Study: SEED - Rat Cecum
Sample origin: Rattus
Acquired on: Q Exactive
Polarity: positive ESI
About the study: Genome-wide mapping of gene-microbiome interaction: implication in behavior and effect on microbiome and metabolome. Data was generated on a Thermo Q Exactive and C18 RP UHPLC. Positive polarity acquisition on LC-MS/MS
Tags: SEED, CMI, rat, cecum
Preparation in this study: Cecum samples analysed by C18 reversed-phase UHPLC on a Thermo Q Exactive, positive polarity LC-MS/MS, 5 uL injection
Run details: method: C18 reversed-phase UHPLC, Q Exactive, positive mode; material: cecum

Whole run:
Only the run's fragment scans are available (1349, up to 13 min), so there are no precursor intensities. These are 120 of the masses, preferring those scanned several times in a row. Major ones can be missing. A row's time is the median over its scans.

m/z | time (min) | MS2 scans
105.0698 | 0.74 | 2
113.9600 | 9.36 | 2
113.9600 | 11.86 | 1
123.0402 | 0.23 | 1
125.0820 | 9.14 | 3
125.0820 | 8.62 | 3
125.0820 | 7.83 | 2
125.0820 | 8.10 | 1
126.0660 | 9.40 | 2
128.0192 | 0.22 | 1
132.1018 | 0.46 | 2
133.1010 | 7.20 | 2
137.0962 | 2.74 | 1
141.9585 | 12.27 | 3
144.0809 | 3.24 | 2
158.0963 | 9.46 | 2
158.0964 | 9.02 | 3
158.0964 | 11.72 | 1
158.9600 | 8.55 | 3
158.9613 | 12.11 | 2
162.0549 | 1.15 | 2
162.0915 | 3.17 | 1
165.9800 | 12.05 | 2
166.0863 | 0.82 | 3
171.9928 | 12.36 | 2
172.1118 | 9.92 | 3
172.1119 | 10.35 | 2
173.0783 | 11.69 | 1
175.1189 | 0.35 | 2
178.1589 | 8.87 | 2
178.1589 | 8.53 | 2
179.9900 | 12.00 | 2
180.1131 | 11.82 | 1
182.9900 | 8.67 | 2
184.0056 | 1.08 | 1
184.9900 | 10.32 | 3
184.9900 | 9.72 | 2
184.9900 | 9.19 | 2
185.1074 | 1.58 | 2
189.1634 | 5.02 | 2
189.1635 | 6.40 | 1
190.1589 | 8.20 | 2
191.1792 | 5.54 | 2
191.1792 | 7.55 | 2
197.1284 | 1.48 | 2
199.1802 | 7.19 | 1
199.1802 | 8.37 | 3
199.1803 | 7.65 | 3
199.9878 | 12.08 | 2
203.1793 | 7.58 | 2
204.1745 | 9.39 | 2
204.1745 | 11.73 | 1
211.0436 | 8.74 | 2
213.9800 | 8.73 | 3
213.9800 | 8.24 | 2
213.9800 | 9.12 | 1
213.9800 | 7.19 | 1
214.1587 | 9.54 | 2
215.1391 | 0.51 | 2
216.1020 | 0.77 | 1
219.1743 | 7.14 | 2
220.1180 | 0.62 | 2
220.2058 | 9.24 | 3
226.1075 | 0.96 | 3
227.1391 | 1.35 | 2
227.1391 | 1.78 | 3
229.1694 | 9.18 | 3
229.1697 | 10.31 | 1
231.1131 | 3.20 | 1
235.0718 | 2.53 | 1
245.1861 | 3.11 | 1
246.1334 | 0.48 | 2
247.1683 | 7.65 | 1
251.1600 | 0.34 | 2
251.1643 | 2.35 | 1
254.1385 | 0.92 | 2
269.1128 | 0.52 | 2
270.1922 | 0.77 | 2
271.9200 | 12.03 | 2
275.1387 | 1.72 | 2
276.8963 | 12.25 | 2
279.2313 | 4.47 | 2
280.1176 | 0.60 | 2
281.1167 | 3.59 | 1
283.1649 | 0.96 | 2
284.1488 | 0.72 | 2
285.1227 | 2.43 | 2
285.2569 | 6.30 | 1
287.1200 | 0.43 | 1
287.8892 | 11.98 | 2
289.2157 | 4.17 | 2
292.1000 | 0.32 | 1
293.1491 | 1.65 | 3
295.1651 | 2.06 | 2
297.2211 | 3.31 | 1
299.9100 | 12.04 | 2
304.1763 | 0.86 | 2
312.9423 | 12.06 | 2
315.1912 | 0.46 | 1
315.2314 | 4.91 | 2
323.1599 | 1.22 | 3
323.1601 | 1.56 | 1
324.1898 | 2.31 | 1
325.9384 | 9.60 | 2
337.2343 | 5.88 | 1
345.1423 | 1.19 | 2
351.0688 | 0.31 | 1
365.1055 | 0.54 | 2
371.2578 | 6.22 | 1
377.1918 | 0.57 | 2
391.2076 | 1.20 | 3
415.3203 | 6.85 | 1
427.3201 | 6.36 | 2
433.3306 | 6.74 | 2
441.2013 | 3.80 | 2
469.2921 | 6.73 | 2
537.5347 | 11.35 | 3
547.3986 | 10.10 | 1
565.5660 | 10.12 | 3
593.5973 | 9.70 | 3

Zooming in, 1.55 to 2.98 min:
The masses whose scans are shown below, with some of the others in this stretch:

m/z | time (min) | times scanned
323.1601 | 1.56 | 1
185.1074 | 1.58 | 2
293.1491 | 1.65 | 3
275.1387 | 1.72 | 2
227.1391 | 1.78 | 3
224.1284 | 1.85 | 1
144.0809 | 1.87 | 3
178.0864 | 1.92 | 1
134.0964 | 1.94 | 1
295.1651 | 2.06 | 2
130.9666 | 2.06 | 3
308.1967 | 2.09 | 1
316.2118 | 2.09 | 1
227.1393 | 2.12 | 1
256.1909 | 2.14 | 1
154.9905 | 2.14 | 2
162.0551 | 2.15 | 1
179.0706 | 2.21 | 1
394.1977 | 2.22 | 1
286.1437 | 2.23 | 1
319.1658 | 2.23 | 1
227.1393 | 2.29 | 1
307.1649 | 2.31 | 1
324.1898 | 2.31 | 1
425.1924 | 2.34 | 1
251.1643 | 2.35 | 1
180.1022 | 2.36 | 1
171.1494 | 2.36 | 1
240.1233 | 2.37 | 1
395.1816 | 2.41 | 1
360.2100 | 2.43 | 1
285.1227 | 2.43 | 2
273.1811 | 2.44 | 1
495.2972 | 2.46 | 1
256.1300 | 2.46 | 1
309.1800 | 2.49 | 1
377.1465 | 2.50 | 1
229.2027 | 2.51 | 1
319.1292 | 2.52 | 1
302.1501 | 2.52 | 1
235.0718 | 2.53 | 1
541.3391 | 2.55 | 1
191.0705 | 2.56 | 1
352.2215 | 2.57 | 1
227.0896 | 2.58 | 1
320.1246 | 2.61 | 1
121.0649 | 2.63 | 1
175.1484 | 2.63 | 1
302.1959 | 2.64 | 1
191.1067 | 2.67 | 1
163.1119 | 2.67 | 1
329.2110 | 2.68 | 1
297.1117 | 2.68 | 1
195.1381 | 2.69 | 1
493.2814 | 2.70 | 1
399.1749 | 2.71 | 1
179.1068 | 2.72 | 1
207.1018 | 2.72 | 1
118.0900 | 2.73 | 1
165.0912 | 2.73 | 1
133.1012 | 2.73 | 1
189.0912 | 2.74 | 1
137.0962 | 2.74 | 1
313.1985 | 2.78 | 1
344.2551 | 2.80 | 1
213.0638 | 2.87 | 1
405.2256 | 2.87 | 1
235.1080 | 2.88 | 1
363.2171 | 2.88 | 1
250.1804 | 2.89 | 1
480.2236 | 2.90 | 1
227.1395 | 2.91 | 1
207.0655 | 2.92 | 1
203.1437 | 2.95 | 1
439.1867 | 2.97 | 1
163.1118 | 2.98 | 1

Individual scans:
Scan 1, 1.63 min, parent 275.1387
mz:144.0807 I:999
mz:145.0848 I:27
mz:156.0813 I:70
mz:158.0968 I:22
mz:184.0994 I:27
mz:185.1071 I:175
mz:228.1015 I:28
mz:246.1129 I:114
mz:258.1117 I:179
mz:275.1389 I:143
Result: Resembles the [M+H]+ spectrum of C3:0 Tryptamine (CCC(=O)NCCc1c[nH]c2ccccc12, m/z 217.1335); the precursor differs by +C2H2O2. Ion C15H19N2O3+, neutral C15H18N2O3. The formula is firmer than the structure.

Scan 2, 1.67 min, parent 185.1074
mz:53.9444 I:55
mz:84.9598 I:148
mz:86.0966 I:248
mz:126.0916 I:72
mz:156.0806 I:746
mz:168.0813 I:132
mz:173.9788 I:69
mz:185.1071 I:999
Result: Assigned product ions: 168.0813 C12H10N+, 156.0806 C11H10N+. The ion is C12H13N2+.

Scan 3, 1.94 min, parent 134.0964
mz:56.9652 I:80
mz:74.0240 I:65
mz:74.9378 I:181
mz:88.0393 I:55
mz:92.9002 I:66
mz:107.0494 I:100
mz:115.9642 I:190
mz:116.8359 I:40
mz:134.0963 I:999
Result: The ion is C9H12N+. May be an in-source fragment.

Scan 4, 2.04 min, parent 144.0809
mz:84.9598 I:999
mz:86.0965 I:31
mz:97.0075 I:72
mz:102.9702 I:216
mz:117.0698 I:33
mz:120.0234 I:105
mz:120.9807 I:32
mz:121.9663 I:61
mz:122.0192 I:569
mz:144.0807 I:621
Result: Ion formula probably C10H10N+. May be an in-source fragment. Some main peaks are unassigned, so the spectrum may be mixed.

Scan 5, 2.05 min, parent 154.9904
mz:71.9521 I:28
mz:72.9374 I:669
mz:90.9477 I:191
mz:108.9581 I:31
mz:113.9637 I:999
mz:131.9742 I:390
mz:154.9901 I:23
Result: Reads as inorganic or metal-containing ion.

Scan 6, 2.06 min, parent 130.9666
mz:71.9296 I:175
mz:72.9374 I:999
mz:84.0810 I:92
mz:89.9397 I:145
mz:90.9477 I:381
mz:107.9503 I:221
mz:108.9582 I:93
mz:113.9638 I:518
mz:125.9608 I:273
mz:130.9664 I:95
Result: Reads as inorganic or metal-containing ion.

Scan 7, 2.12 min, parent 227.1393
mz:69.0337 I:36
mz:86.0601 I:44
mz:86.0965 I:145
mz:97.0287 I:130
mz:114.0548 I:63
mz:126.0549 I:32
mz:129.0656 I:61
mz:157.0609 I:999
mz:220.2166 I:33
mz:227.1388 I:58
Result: [M+H]+ of C11H18N2O3; best candidate, uncertain: pentobarbital, CCCC(C)C1(CC)C(=O)NC(=O)NC1=O.
Possible structures for C11H18N2O3 [M+H]+ (probability):
  pentobarbital, CCCC(C)C1(CC)C(=O)NC(=O)NC1=O 0.61
  Amobarbital, CCC1(CCC(C)C)C(=O)N=C(O)NC1=O 0.14
  5-ethyl-5-pentan-3-yl-1,3-diazinane-2,4,6-trione, CCC(CC)C1(CC)C(=O)NC(=O)NC1=O 0.08
  not listed 0.17

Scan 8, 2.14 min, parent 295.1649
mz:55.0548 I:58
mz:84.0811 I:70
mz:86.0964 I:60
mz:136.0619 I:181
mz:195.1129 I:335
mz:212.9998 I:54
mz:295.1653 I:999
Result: The ion is C15H23N2O4+. A better scan would help confirm this.

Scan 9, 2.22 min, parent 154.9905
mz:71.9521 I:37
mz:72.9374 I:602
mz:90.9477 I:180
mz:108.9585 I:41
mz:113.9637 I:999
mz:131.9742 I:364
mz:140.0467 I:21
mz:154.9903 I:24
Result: Reads as inorganic or metal-containing ion.

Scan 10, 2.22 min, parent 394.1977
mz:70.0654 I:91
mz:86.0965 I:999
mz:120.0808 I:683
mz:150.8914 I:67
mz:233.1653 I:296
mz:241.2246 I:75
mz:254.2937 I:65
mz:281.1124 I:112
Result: [M+H]+ of C19H27N3O6; a weak lead is Ile-Phe-Asp, CCC(C)C(N)C(=O)NC(Cc1ccccc1)C(=O)NC(CC(=O)O)C(=O)O or something close to it. Class: Carboxylic acids and derivatives.

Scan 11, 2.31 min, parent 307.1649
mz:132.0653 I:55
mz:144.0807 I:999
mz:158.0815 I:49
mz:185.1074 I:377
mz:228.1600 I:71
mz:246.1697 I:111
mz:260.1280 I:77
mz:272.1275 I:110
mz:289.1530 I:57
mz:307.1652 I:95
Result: Assigned product ions: 272.1275 C16H18NO3+, 260.1280 C15H18NO3+, 185.1074 C12H13N2+, 144.0807 C10H10N+. Ion C16H23N2O4+, likely [M+H]+ of C16H22N2O4; structure open.

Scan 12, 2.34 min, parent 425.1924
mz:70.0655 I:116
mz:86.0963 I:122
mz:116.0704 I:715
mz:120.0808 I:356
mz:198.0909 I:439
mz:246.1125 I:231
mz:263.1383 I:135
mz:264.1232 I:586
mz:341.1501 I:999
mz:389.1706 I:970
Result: Ion C20H29N2O8+, likely [M+H]+ of C20H28N2O8; structure open. Class: Carboxylic acids and derivatives.
Possible structures for C20H28N2O8 [M+H]+ (probability):
  O=C(CNC(Cc1ccccc1)C(=O)N1CCCC1C(=O)O)C(O)C(O)C(O)CO (in silico) 0.13
  O=C(O)C1CCCN1C(=O)C(Cc1ccccc1)NCC1(O)OC(CO)C(O)C1O (in silico) 0.04
  not listed 0.83

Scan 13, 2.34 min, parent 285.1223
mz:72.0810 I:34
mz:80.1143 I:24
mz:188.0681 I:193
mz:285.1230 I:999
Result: Ion formula probably C16H17N2O3+. A better scan would help confirm this.

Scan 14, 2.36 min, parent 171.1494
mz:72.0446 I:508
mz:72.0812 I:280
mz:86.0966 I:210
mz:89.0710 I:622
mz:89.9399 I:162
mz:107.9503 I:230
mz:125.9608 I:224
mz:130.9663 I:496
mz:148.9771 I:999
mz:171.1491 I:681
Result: Fragment formulas: 89.0710 C3H9N2O+, 86.0966 C5H12N+, 72.0812 C4H10N+, 72.0446 C3H6NO+. Ion formula probably C9H19N2O+.

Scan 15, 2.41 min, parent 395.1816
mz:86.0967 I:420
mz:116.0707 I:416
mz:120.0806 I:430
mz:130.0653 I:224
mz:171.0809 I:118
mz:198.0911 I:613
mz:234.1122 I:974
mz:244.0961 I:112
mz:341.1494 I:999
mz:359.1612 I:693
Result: Peaks explained: 359.1612 C19H23N2O5+, 341.1494 C19H21N2O4+, 234.1122 C13H16NO3+. The ion is C19H27N2O7+. Class: Carboxylic acids and derivatives.

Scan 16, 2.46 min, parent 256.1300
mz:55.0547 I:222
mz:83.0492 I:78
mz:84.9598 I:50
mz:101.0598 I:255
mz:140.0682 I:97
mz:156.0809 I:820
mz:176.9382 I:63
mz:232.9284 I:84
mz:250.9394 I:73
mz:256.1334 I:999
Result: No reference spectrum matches. No formula scored well. Fragments with one fitting formula: 101.0598 C5H9O2+, 83.0492 C5H7O+, 55.0547 C4H7+.

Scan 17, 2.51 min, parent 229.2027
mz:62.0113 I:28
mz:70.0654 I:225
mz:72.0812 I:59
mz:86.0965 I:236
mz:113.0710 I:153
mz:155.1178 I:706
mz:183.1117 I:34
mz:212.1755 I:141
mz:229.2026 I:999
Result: Ion C11H25N4O+, likely [M+H]+ of C11H24N4O; structure open.
Possible structures for C11H24N4O [M+H]+ (probability):
  NCCCNCCCCN1CCCNC1=O (in silico) 0.15
  N-(3-aminopropyl)-N'-(3-isocyanatopropyl)butane-1,4-diamine, NCCCNCCCCNCCCN=C=O 0.03
  not listed 0.82

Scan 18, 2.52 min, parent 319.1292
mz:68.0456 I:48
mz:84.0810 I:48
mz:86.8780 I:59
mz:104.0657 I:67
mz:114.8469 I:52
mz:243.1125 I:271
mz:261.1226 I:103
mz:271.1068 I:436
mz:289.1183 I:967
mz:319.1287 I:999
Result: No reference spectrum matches. Ranked ion formulas (unconfirmed): C16H19N2O5+ 0.35. Precursor loses CH2O to 289.1183.

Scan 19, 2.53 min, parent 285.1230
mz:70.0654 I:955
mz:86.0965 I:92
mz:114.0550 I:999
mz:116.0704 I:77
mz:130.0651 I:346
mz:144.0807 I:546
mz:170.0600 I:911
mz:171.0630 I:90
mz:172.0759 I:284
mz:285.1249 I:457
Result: The ion is C16H17N2O3+. Class: Carboxylic acids and derivatives.

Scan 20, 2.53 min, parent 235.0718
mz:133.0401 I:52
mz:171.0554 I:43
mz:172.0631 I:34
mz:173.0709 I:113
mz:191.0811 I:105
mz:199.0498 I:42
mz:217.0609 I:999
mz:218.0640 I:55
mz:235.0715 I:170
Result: Ion C11H11N2O4+, likely [M+H]+ of C11H10N2O4; structure open.

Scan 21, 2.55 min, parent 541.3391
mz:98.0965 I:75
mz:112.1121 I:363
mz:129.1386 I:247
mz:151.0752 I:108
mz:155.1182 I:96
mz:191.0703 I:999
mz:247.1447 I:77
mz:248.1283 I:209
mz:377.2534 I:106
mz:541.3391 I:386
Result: Ion C30H45N4O5+, likely [M+H]+ of C30H44N4O5; structure open.

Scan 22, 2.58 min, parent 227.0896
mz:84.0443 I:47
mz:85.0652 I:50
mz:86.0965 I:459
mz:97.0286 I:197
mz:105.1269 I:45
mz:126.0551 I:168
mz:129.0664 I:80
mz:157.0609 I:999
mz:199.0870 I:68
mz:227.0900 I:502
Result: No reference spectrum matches. No formula scored well. Fragments with one fitting formula: 157.0609 C6H9N2O3+, 97.0286 C5H5O2+, 85.0652 C5H9O+.

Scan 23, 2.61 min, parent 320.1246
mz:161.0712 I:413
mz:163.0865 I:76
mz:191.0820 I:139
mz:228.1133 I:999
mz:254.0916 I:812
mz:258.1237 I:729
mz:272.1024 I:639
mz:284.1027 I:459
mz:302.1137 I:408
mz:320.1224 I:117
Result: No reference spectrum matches. Ranked ion formulas (unconfirmed): C15H18N3O5+ 0.75. The first would be C15H17N3O5 as [M+H]+. Precursor loses H2O to 302.1137, 2 H2O to 284.1027, C5H7NO3 to 191.0820.

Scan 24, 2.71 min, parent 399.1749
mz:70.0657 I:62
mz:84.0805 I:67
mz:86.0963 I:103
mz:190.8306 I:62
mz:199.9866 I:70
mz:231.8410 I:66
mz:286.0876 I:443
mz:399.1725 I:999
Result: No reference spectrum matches. No formula scored well. Fragments with one fitting formula: 86.0963 C5H12N+, 84.0805 C5H10N+, 70.0657 C4H8N+. Possible markers: 86.0963 (leucine or isoleucine immonium), 84.0805 (lysine or pipecolate immonium).

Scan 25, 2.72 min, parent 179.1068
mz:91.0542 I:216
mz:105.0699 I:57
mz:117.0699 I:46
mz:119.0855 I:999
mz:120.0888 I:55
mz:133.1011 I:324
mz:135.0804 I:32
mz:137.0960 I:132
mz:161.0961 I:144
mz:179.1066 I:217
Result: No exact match. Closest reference: 3-hydroxy-4,6-nonadienoic acid, CCC=CC=CC(O)CC(=O)O ([M+H-H2O]+ 153.0910), shifted by +26.0157 (+C2H2). That gives C11H15O2+. Probably C2H2 more (two carbons and a double bond); the site is not known. The scaffold is a hypothesis.

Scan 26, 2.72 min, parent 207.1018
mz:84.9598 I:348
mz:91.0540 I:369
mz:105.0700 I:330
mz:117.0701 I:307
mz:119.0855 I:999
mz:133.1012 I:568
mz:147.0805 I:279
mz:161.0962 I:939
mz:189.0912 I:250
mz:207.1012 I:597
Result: Fragments: 161.0962 C11H13O+, 119.0855 C9H11+. The ion is C12H15O3+.
Possible structures for C12H14O3 [M+H]+ (probability):
  4-methyl-2-oxatricyclo[6.3.1.04,12]dodec-7-ene-3,9-dione, CC12CCC=C3C(=O)CCC(OC1=O)C32 0.08
  3a,4,5,6,9,10-hexahydro-1H-benzo[d][1]benzofuran-2,8-dione, O=C1C=C2CCCC3OC(=O)CC23CC1 0.08
  CC12CCC(=O)C1C1(C=CC(=O)O1)CC2 0.06
  not listed 0.78

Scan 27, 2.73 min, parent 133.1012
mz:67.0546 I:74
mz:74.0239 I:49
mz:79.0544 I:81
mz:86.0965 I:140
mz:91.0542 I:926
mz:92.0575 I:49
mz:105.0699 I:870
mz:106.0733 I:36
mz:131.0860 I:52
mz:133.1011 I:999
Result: Assigned ions: 105.0699 C8H9+, 91.0542 C7H7+, 79.0544 C6H7+, 67.0546 C5H7+. Formula only (level 4): ion C10H13+; adduct uncertain.

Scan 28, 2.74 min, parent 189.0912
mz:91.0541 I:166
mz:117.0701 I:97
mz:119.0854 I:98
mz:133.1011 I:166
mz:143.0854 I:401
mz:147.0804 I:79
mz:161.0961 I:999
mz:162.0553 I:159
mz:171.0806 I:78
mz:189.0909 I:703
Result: Fragments: 161.0961 C11H13O+, 143.0854 C11H11+, 91.0541 C7H7+. The ion is C12H13O2+.

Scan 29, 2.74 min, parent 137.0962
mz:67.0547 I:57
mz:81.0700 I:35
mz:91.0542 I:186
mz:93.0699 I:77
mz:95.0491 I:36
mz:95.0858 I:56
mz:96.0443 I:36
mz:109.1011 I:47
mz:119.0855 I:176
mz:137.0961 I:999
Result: Peaks explained: 119.0855 C9H11+, 109.1011 C8H13+, 95.0858 C7H11+, 93.0699 C7H9+, 91.0542 C7H7+, 67.0547 C5H7+. The ion is C9H13O+.

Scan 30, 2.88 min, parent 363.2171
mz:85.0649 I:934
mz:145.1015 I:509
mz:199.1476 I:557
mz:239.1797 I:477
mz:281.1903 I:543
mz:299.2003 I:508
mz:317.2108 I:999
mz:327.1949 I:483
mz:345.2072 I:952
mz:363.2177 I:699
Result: Ion C21H31O5+, likely [M+H]+ of C21H30O5; structure open. Class: Steroids and steroid derivatives.
Possible structures for C21H30O5 [M+H]+ (probability):
  5beta-Dihydroaldosterone, CC12CCC(=O)CC1CCC1C2C(O)CC2(C=O)C(C(=O)CO)CCC12 0.10
  CC(=O)C1CCC2C3CCC4CC(=O)CCC4(C)C3C(O)CC12C(=O)O 0.05
  not listed 0.85

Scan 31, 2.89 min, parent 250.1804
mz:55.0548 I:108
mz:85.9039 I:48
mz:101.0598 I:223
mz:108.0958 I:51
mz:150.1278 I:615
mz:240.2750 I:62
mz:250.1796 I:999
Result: The ion is C15H24NO2+.

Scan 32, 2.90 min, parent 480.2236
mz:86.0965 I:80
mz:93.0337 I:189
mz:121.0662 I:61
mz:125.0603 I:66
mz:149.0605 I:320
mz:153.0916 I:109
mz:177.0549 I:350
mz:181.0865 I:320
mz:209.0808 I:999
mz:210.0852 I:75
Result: Peaks explained: 209.0808 C11H13O4+, 177.0549 C10H9O3+. Ion C24H34NO9+, likely [M+NH4]+ of C24H30O9; structure open.

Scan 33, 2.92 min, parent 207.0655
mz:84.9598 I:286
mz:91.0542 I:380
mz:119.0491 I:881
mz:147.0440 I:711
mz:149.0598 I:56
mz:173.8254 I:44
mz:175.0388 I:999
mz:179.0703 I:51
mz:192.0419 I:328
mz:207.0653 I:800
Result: Neutral losses: CH4O (methanol) to 175.0388. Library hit: Sinapic acid; C11H12O5; [M+H-H2O]+; C(=Cc1cc(OC)c(O)c(OC)c1)C(=O)O. Compound class: Cinnamic acids and derivatives.

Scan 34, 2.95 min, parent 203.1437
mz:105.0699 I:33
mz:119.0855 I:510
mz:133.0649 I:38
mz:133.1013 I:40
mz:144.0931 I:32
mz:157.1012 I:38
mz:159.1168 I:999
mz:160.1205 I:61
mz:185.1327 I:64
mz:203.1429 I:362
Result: The ion is C14H19O+.

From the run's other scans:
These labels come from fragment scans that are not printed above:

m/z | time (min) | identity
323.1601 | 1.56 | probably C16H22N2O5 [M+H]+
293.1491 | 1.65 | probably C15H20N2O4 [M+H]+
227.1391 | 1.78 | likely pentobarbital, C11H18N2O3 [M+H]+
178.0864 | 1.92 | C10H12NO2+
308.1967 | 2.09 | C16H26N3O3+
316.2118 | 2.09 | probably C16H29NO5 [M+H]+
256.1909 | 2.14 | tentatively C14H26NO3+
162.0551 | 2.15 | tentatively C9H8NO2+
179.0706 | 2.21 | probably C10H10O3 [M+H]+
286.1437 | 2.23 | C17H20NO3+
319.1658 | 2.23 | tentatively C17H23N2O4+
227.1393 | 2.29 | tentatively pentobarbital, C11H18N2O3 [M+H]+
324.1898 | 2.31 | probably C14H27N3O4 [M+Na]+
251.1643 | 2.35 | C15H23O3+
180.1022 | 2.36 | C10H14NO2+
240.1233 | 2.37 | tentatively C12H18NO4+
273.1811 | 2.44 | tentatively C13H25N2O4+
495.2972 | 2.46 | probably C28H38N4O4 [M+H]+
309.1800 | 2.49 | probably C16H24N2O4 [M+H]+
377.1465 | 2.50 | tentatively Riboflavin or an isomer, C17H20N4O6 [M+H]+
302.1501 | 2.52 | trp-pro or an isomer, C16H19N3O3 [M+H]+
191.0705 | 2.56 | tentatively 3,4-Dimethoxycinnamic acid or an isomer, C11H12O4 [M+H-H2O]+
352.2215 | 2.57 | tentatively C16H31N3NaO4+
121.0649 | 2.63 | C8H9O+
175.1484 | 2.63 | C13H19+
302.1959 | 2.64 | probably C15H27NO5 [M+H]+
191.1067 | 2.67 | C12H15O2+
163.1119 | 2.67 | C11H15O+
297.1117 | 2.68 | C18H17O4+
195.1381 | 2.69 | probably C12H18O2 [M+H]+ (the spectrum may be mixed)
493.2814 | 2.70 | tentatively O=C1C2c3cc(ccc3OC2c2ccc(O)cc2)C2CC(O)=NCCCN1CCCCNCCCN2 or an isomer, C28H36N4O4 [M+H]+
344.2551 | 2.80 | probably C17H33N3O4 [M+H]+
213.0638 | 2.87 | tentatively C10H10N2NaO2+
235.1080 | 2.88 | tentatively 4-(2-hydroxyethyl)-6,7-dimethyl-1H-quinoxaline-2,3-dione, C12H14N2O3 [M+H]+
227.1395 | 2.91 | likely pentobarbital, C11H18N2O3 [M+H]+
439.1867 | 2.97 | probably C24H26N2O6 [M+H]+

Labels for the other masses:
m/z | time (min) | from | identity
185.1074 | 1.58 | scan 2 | C12H13N2+
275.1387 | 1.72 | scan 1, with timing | probably [M+H-H2O]+ of the molecule that gives 293.1491 (C15H20N2O4)
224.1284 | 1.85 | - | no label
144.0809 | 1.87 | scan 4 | tentatively C10H10N+ (the spectrum may be mixed)
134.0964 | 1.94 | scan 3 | probably C9H12N+
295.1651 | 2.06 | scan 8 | probably C15H23N2O4+
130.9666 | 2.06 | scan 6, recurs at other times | probably an inorganic or metal-containing ion (perhaps background, or a peak's tail)
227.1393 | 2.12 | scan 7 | tentatively pentobarbital, C11H18N2O3 [M+H]+
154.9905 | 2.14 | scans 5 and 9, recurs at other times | probably an inorganic or metal-containing ion (perhaps background, or a peak's tail)
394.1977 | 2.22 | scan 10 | tentatively Ile-Phe-Asp or an isomer, C19H27N3O6 [M+H]+
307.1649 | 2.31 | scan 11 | probably C16H22N2O4 [M+H]+
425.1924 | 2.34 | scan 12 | probably C20H28N2O8 [M+H]+
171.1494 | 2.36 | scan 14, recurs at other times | tentatively C9H19N2O+ (perhaps background, or a peak's tail)
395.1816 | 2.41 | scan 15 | C19H27N2O7+
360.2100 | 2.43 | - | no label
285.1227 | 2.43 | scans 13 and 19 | tentatively C16H17N2O3+
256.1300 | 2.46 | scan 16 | no label
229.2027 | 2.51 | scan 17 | probably C11H24N4O [M+H]+
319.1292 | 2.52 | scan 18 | no label
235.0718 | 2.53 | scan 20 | probably C11H10N2O4 [M+H]+
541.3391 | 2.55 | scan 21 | probably C30H44N4O5 [M+H]+
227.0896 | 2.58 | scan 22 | no label
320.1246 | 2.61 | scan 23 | no label
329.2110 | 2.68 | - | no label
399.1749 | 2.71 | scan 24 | no label
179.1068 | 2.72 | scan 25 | C11H15O2+
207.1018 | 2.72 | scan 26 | C12H15O3+
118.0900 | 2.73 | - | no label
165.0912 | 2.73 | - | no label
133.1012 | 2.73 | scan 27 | C10H13+
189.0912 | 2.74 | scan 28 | C12H13O2+
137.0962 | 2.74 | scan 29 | C9H13O+
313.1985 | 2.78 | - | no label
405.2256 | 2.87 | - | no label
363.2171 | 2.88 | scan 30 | probably C21H30O5 [M+H]+
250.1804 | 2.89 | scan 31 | C15H24NO2+
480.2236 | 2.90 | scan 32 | probably C24H30O9 [M+NH4]+
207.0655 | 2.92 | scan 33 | putatively Sinapic acid, C11H12O5 [M+H-H2O]+
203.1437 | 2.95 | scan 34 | C14H19O+
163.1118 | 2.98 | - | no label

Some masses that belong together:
- At 1.65 min, 2 masses probably come from one molecule, C15H20N2O4: 293.1491 [M+H]+ and 275.1387 [M+H-H2O]+.